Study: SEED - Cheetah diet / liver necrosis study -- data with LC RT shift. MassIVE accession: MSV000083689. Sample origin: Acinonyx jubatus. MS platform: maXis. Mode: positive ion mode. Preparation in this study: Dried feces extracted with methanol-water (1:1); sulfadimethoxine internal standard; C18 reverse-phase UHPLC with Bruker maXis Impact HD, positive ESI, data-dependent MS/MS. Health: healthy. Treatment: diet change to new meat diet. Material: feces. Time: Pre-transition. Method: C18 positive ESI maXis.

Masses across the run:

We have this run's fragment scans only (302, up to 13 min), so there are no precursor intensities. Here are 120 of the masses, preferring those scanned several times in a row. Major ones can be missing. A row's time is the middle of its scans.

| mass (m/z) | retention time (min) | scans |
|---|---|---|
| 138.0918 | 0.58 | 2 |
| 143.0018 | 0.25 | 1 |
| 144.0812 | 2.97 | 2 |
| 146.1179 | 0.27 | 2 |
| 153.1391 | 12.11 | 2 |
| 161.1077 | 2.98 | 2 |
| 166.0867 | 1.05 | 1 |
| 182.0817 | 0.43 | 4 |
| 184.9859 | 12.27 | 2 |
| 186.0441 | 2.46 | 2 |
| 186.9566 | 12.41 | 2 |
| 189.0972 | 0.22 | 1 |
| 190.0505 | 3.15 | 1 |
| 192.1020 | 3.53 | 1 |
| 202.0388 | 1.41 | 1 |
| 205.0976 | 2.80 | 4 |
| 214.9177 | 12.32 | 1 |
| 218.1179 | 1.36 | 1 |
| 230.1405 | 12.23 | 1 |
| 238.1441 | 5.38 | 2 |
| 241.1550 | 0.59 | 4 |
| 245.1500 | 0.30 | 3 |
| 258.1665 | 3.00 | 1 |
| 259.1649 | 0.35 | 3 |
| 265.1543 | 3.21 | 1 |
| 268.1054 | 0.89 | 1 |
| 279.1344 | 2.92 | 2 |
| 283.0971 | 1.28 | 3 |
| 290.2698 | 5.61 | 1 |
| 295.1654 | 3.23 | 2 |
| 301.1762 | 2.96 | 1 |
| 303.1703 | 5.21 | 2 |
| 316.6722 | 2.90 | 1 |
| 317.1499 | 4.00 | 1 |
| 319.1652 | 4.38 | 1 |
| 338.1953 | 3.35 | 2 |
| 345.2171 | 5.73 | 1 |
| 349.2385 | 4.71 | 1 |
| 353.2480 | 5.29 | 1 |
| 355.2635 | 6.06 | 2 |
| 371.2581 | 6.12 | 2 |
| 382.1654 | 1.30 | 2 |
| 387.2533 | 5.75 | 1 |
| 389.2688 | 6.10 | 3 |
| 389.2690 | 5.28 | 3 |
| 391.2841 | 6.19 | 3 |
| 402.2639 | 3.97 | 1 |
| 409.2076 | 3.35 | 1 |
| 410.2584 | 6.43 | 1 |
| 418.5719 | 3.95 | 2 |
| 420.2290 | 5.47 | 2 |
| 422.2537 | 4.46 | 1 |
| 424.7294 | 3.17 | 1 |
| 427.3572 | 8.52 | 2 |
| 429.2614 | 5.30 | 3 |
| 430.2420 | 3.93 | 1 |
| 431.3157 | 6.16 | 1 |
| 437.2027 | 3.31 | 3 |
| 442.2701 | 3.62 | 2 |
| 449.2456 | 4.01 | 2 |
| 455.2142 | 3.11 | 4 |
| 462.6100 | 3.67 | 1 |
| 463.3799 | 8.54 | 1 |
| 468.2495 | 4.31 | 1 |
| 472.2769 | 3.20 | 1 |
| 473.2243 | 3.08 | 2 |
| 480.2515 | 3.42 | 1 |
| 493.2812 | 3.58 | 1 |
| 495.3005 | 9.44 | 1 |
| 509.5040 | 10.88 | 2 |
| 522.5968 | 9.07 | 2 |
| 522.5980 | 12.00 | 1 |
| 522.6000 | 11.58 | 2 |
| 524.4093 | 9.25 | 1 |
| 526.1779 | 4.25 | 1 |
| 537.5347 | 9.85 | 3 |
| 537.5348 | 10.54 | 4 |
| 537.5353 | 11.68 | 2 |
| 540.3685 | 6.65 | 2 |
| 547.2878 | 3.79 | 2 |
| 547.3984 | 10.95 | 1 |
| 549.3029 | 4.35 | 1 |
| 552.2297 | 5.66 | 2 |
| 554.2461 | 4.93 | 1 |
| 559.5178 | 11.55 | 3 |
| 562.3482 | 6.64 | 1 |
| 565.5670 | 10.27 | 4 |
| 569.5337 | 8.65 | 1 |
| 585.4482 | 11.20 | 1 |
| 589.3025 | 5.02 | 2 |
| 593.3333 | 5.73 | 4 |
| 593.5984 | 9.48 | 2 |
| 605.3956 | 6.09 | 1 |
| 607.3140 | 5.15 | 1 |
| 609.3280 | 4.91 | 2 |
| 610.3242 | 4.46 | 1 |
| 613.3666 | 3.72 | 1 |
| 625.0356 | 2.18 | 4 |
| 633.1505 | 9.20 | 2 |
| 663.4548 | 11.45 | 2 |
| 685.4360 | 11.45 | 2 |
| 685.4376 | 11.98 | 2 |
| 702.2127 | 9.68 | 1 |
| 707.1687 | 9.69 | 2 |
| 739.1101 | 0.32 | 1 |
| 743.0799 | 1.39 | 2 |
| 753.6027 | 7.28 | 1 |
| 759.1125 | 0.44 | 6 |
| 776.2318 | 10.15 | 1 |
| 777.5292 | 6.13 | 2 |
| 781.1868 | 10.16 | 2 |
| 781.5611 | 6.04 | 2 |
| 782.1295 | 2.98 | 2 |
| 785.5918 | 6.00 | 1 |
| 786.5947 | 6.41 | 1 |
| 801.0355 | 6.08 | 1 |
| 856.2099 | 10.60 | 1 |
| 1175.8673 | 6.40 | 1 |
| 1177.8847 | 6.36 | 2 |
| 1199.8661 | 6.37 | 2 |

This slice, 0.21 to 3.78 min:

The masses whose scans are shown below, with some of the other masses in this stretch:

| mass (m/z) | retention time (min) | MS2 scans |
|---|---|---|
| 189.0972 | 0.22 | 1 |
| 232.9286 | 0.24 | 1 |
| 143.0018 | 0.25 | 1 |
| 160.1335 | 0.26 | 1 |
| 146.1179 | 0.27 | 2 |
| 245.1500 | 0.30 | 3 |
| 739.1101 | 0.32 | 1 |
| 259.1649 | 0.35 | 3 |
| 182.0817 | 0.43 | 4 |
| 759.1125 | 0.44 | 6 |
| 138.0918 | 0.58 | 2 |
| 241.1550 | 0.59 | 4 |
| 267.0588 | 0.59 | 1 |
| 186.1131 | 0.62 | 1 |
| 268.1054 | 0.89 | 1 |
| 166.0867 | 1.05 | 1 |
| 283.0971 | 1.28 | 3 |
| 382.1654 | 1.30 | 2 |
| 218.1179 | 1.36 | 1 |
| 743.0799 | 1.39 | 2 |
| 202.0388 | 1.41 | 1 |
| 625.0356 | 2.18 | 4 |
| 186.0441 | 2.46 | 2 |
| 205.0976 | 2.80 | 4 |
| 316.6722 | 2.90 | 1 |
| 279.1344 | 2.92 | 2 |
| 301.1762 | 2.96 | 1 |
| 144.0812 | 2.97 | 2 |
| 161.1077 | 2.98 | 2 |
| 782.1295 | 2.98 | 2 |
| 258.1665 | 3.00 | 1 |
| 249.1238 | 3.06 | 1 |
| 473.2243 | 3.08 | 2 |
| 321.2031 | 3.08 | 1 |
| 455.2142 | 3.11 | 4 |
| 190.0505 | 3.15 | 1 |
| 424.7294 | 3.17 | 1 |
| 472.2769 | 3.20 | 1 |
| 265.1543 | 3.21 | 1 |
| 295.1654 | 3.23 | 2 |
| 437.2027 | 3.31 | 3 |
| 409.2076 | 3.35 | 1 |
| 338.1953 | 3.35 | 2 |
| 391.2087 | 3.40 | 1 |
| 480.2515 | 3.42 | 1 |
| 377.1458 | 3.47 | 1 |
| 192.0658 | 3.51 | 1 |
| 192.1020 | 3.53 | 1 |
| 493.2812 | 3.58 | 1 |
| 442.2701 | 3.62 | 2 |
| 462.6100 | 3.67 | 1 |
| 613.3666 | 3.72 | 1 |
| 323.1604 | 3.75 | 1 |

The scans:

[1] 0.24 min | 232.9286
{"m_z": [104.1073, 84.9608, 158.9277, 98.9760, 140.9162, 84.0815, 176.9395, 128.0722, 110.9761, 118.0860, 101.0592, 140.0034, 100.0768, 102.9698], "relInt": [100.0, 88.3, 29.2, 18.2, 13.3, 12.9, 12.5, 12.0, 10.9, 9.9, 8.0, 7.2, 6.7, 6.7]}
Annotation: Reads as inorganic or metal-containing ion. A better scan would help confirm this.

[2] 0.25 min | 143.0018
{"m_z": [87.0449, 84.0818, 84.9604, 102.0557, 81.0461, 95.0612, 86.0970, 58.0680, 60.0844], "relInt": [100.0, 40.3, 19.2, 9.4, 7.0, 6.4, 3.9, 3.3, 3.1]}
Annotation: No confident match or formula.

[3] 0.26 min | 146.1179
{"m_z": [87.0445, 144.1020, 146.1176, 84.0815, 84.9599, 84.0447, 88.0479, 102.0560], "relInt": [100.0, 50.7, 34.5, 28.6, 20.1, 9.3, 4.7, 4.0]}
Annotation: [M]+ of C7H16NO2; best candidate, uncertain: Acetylcholine, CC(=O)OCC[N+](C)(C)C.
Fragment ions: 84.0447 = C4H6NO+; 84.0815 = C5H10N+ (loss of C2H6O2); 87.0445 = C4H7O2+ (loss of C3H9N); 146.1176 = C7H16NO2+ (precursor)
Possible structures for C7H16NO2 [M]+ (probability): Acetylcholine, CC(=O)OCC[N+](C)(C)C, p=0.56; Deoxycarnitine, C[N+](C)(C)CCCC(=O)O, p=0.09; none of these, p=0.35

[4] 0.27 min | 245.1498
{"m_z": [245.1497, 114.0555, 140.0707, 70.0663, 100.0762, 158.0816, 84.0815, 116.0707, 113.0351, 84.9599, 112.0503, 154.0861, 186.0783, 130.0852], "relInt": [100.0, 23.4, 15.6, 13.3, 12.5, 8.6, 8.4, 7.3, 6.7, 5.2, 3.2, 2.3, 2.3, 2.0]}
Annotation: C11H21N2O4+; most likely C11H21N2O4 as [M]+. No structure assigned. Class: Carboxylic acids and derivatives.
Fragment ions: 70.0663 = C4H8N+; 84.0815 = C5H10N+; 100.0762 = C5H10NO+; 113.0351 = C4H5N2O2+; 114.0555 = C5H8NO2+; 116.0707 = C5H10NO2+; 140.0707 = C7H10NO2+; 154.0861 = C8H12NO2+ (loss of C3H9NO2); 158.0816 = C7H12NO3+ (loss of C4H9NO); 245.1497 = C11H21N2O4+ (precursor)
Possible structures for C11H21N2O4 [M]+ (probability): C[N+](C)(C)C(CO)C(=O)N1CCCC1C(=O)O (in silico), p=0.18; none of these, p=0.82

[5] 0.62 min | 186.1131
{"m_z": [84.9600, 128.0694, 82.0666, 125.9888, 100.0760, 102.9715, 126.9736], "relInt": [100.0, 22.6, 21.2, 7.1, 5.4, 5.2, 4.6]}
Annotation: Ion formula probably C9H16NO3+. A better scan would help confirm this. Some main peaks are unassigned, so the spectrum may be mixed.

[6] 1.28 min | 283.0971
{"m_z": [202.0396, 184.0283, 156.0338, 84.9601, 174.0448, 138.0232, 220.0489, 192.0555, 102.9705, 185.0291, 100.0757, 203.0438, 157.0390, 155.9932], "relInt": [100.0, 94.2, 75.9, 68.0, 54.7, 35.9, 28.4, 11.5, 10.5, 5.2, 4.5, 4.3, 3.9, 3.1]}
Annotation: Probably not a sample metabolite as such: calcium adduct ion, CaC11H19N2O4+.

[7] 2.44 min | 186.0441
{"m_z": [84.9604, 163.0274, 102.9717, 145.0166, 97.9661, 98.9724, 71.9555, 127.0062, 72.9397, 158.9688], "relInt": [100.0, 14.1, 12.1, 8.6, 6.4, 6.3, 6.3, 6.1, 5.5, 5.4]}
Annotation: Probably not a sample metabolite as such: calcium adduct ion, CaC6H12NO3+.

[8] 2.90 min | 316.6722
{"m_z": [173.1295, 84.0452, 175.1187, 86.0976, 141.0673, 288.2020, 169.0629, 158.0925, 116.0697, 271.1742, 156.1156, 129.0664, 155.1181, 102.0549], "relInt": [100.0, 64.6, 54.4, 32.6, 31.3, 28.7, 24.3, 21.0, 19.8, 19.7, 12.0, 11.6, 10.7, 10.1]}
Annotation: By mass alone: 102.0549 C4H8NO2+, 86.0976 C5H12N+, 84.0452 C4H6NO+.

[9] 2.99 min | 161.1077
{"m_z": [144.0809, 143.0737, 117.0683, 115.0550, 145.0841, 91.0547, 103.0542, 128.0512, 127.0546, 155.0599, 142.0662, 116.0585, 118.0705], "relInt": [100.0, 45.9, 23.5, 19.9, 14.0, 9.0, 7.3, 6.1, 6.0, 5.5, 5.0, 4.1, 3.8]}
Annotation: Likely Tryptamine, NCCc1c[nH]c2ccccc12 (C10H12N2, [M+H]+). Class: Indoles and derivatives.
Fragment ions: 91.0547 = C7H7+ (loss of C3H6N2); 103.0542 = C8H7+ (loss of C2H6N2); 115.0550 = C9H7+ (loss of CH6N2); 143.0737 = C10H9N+•; 144.0809 = C10H10N+ (loss of NH3)
Possible structures for C10H12N2 [M+H]+ (probability): Tryptamine, NCCc1c[nH]c2ccccc12, p=0.83; none of these, p=0.17

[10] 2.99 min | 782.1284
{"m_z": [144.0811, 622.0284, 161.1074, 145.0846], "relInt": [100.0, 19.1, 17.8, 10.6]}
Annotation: By mass alone: 161.1074 C10H13N2+, 144.0811 C10H10N+.

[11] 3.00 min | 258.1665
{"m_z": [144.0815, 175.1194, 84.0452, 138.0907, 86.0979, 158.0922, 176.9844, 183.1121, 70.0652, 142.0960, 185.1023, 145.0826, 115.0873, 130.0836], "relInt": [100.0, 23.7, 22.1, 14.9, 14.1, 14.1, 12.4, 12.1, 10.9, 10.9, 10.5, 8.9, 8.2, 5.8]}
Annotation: No confident match or formula.

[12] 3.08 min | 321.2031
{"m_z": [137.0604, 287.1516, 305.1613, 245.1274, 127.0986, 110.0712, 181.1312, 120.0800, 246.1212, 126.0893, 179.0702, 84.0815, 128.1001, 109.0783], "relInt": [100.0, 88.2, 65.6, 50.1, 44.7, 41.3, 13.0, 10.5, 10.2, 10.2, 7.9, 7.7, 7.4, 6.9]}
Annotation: By mass alone: 110.0712 C5H8N3+, 84.0815 C5H10N+.

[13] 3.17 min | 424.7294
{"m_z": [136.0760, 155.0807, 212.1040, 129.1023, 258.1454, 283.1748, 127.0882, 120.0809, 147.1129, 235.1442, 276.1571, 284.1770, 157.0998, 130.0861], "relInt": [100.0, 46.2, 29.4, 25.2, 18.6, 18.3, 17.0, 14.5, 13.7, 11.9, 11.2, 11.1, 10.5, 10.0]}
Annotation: By mass alone: 147.1129 C6H15N2O2+, 120.0809 C8H10N+.

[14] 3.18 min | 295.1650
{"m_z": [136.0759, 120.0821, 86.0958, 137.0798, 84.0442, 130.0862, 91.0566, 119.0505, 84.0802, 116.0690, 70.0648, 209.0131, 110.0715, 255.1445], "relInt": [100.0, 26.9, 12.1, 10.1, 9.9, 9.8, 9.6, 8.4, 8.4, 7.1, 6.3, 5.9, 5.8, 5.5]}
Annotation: Likely H-Tyr-Ile-OH, CCC(C)C(NC(=O)C(N)Cc1ccc(O)cc1)C(=O)O or a close isomer (C15H22N2O4, [M+H]+).
Fragment ions: 70.0648 = C4H8N+; 84.0442 = C4H6NO+; 84.0802 = C5H10N+; 86.0958 = C5H12N+; 120.0821 = C8H10N+; 130.0862 = C6H12NO2+; 136.0759 = C8H10NO+
Possible structures for C15H22N2O4 [M+H]+ (probability): H-Tyr-Ile-OH, CCC(C)C(NC(=O)C(N)Cc1ccc(O)cc1)C(=O)O, p=0.15; H-Tyr-Leu-OH, CC(C)CC(NC(=O)C(N)Cc1ccc(O)cc1)C(=O)O, p=0.09; none of these, p=0.76

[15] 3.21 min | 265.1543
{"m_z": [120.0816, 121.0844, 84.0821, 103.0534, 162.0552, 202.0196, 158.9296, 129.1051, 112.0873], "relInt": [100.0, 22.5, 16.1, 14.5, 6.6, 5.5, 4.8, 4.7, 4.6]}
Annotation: Tentatively Phenylalanylvaline, CC(C)C(NC(=O)C(N)Cc1ccccc1)C(=O)O or a related isomer (C14H20N2O3, [M+H]+). A better scan would help confirm this.
Fragment ions: 120.0816 = C8H10N+; 162.0552 = C9H8NO2+
Possible structures for C14H20N2O3 [M+H]+ (probability): Phenylalanylvaline, CC(C)C(NC(=O)C(N)Cc1ccccc1)C(=O)O, p=0.20; none of these, p=0.80

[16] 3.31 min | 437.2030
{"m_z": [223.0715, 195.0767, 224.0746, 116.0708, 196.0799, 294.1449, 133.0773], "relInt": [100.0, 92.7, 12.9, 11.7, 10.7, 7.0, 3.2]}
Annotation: Ion formula probably C20H29N4O7+.
Fragment ions: 116.0708 = C5H10NO2+; 195.0767 = C9H11N2O3+; 223.0715 = C10H11N2O4+; 294.1449 = C14H20N3O4+

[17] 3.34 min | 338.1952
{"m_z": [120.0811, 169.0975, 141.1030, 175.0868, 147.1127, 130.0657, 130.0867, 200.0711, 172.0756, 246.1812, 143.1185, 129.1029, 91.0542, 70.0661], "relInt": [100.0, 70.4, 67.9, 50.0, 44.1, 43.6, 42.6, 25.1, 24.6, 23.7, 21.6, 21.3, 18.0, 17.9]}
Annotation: By mass alone: 147.1127 C6H15N2O2+, 141.1030 C7H13N2O+, 130.0657 C9H8N+, 129.1029 C6H13N2O+, 120.0811 C8H10N+, 91.0542 C7H7+, 70.0661 C4H8N+.

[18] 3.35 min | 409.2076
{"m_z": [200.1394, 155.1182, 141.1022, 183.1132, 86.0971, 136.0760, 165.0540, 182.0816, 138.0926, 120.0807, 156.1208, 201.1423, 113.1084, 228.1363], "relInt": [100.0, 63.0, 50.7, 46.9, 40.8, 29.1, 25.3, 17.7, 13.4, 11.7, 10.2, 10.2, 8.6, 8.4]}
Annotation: Tentatively Asn-Leu-Tyr, CC(C)CC(NC(=O)C(N)CC(N)=O)C(=O)NC(Cc1ccc(O)cc1)C(=O)O or a related isomer (C19H28N4O6, [M+H]+). Class: Polypeptides.
Fragment ions: 86.0971 = C5H12N+; 113.1084 = C6H13N2+; 120.0807 = C8H10N+; 136.0760 = C8H10NO+; 138.0926 = C8H12NO+; 141.1022 = C7H13N2O+; 155.1182 = C8H15N2O+; 182.0816 = C9H12NO3+; 183.1132 = C9H15N2O2+; 200.1394 = C9H18N3O2+
Possible structures for C19H28N4O6 [M+H]+ (probability): Asn-Leu-Tyr, CC(C)CC(NC(=O)C(N)CC(N)=O)C(=O)NC(Cc1ccc(O)cc1)C(=O)O, p=0.42; Asn-Ile-Tyr, CCC(C)C(NC(=O)C(N)CC(N)=O)C(=O)NC(Cc1ccc(O)cc1)C(=O)O, p=0.10; none of these, p=0.48

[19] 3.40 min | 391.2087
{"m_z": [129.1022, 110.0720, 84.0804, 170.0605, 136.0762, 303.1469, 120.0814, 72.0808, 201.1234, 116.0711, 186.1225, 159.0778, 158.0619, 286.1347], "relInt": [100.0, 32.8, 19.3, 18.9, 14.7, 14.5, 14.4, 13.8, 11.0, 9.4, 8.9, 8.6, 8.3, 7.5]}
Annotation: By mass alone: 120.0814 C8H10N+, 116.0711 C5H10NO2+, 84.0804 C5H10N+, 72.0808 C4H10N+.

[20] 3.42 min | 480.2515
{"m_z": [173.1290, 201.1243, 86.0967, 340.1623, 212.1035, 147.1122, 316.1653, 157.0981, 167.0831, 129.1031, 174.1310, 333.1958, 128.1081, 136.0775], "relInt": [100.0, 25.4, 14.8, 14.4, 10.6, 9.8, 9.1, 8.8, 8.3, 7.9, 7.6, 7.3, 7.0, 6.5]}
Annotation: By mass alone: 147.1122 C6H15N2O2+, 129.1031 C6H13N2O+, 128.1081 C7H14NO+, 86.0967 C5H12N+.

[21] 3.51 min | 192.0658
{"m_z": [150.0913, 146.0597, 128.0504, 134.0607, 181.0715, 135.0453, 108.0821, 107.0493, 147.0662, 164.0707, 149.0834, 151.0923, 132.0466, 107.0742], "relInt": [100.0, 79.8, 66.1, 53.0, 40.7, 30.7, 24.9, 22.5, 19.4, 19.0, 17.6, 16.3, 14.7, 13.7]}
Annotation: C10H10NO3+; most likely C10H9NO3 as [M+H]+. No structure assigned.
Fragment ions: 107.0493 = C7H7O+ (loss of C3H3NO2); 107.0742 = C7H9N+•; 128.0504 = C9H6N+ (loss of CH2O2 + H2O); 134.0607 = C8H8NO+ (loss of C2H2O2); 135.0453 = C8H7O2+ (loss of C2H3NO); 146.0597 = C9H8NO+ (loss of CH2O2); 164.0707 = C9H10NO2+ (loss of CO)

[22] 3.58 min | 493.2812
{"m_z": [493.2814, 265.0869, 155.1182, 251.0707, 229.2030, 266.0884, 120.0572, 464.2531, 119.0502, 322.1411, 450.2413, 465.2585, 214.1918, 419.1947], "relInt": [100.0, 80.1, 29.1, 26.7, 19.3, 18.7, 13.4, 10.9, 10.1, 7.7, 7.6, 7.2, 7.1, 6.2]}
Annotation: Tentatively O=C1C2c3cc(ccc3OC2c2ccc(O)cc2)C2CC(O)=NCCCN1CCCCNCCCN2 or a related isomer (C28H36N4O4, [M+H]+).
Fragment ions: 119.0502 = C8H7O+; 120.0572 = C8H8O+•; 155.1182 = C8H15N2O+; 214.1918 = C11H24N3O+; 229.2030 = C11H25N4O+; 251.0707 = C16H11O3+; 265.0869 = C17H13O3+; 450.2413 = C26H32N3O4+ (loss of C2H5N); 464.2531 = C27H34N3O4+ (loss of CH3N); 493.2814 = C28H37N4O4+ (precursor)
Possible structures for C28H36N4O4 [M+H]+ (probability): O=C1C2c3cc(ccc3OC2c2ccc(O)cc2)C2CC(O)=NCCCN1CCCCNCCCN2, p=0.35; O=C1CC2NCCCNCCCCN(CCCN1)C(=O)C=Cc1ccc(O)c(c1)Oc1ccc2cc1, p=0.12; O=C1CC2NCCCNCCCCN(CCCN1)C(=O)C1c3c(cccc32)OC1c1ccc(O)cc1, p=0.11; O=C1CC2NCCCCNCCCN(CCCN1)C(=O)C1c3cc2ccc3OC1c1ccc(O)cc1, p=0.06; none of these, p=0.36

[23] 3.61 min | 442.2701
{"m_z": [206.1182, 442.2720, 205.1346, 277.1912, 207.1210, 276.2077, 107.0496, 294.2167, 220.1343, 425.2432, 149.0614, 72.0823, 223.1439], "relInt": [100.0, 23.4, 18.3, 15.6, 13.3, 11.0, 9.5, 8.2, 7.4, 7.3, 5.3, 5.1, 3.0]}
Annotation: C25H36N3O4+; most likely C25H35N3O4 as [M+H]+. No structure assigned.
Fragment ions: 107.0496 = C7H7O+; 205.1346 = C12H17N2O+; 206.1182 = C12H16NO2+; 220.1343 = C13H18NO2+; 276.2077 = C16H26N3O+; 277.1912 = C16H25N2O2+; 294.2167 = C16H28N3O2+; 425.2432 = C25H33N2O4+ (loss of NH3); 442.2720 = C25H36N3O4+ (precursor)
Possible structures for C25H35N3O4 [M+H]+ (probability): NCCCCN(CCCNC(=O)CCc1ccc(O)cc1)C(=O)CCc1ccc(O)cc1 (in silico), p=0.11; O=C(CCc1ccc(O)cc1)NCCCCNCCCNC(=O)CCc1ccc(O)cc1 (in silico), p=0.05; none of these, p=0.84

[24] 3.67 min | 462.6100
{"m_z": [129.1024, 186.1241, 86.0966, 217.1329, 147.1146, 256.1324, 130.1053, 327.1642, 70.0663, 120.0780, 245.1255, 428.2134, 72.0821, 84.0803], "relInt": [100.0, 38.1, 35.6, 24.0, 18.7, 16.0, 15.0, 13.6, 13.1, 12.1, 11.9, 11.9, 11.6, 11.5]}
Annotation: By mass alone: 86.0966 C5H12N+, 84.0803 C5H10N+, 70.0663 C4H8N+.

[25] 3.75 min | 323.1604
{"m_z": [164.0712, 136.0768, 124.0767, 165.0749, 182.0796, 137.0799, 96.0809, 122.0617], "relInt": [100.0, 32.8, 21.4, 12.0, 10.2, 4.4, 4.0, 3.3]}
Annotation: Ion formula probably C16H23N2O5+.
Fragment ions: 96.0809 = C6H10N+; 124.0767 = C7H10NO+; 136.0768 = C8H10NO+; 164.0712 = C9H10NO2+

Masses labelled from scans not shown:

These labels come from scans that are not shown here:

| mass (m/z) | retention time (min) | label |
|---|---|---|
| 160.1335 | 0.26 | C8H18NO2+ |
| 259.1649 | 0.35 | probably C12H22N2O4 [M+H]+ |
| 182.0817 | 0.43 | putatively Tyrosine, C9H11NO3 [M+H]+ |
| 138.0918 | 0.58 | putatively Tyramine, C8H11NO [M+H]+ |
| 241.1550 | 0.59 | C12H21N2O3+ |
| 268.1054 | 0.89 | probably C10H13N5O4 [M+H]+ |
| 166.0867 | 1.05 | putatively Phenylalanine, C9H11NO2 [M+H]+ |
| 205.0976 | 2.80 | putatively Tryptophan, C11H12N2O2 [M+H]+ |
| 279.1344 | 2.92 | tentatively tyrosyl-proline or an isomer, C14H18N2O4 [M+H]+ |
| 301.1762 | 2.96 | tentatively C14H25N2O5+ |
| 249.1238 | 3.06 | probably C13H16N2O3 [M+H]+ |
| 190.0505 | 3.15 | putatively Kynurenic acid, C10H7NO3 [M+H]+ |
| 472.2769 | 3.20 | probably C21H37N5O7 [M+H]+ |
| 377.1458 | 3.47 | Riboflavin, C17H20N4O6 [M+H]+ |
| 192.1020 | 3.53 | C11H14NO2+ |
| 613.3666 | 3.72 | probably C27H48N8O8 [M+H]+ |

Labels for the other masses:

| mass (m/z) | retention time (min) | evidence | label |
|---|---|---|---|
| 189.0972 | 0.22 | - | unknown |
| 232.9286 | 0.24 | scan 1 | probably an inorganic or metal-containing ion |
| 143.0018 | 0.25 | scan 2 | unknown |
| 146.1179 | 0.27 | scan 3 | tentatively Acetylcholine, C7H16NO2 [M]+ |
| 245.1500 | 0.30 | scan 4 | probably C11H21N2O4 [M]+ |
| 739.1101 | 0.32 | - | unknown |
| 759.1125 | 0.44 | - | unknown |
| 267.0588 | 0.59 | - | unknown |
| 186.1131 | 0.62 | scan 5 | tentatively C9H16NO3+ (the spectrum may be mixed) |
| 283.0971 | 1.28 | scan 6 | probably a calcium adduct ion |
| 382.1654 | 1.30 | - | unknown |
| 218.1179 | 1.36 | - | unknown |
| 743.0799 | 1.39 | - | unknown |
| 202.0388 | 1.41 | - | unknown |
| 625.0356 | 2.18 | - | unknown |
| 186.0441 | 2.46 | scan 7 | probably a calcium adduct ion |
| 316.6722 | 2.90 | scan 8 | unknown |
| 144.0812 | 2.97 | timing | probably [M+H-NH3]+ of the molecule that gives 161.1077 (likely Tryptamine) |
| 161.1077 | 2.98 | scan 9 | likely Tryptamine, C10H12N2 [M+H]+ |
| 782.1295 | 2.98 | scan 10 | unknown |
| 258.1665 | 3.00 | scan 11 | unknown |
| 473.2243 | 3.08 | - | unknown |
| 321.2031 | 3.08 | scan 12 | unknown |
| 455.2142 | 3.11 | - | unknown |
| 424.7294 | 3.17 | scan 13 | unknown |
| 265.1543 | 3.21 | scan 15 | tentatively Phenylalanylvaline or an isomer, C14H20N2O3 [M+H]+ |
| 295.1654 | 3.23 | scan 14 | likely H-Tyr-Ile-OH or an isomer, C15H22N2O4 [M+H]+ |
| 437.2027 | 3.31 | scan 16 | tentatively C20H29N4O7+ |
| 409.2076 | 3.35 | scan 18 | tentatively Asn-Leu-Tyr or an isomer, C19H28N4O6 [M+H]+ |
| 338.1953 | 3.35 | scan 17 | unknown |
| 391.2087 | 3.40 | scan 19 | unknown |
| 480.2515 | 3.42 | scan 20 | unknown |
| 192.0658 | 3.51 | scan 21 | probably C10H9NO3 [M+H]+ |
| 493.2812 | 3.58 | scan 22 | tentatively O=C1C2c3cc(ccc3OC2c2ccc(O)cc2)C2CC(O)=NCCCN1CCCCNCCCN2 or an isomer, C28H36N4O4 [M+H]+ |
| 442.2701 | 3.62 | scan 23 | probably C25H35N3O4 [M+H]+ |
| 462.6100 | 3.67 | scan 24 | unknown |
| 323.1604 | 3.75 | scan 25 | tentatively C16H23N2O5+ |

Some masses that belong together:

- At 2.98 min, 2 masses probably come from one molecule, likely Tryptamine (C10H12N2): 161.1077 [M+H]+ and 144.0812 [M+H-NH3]+.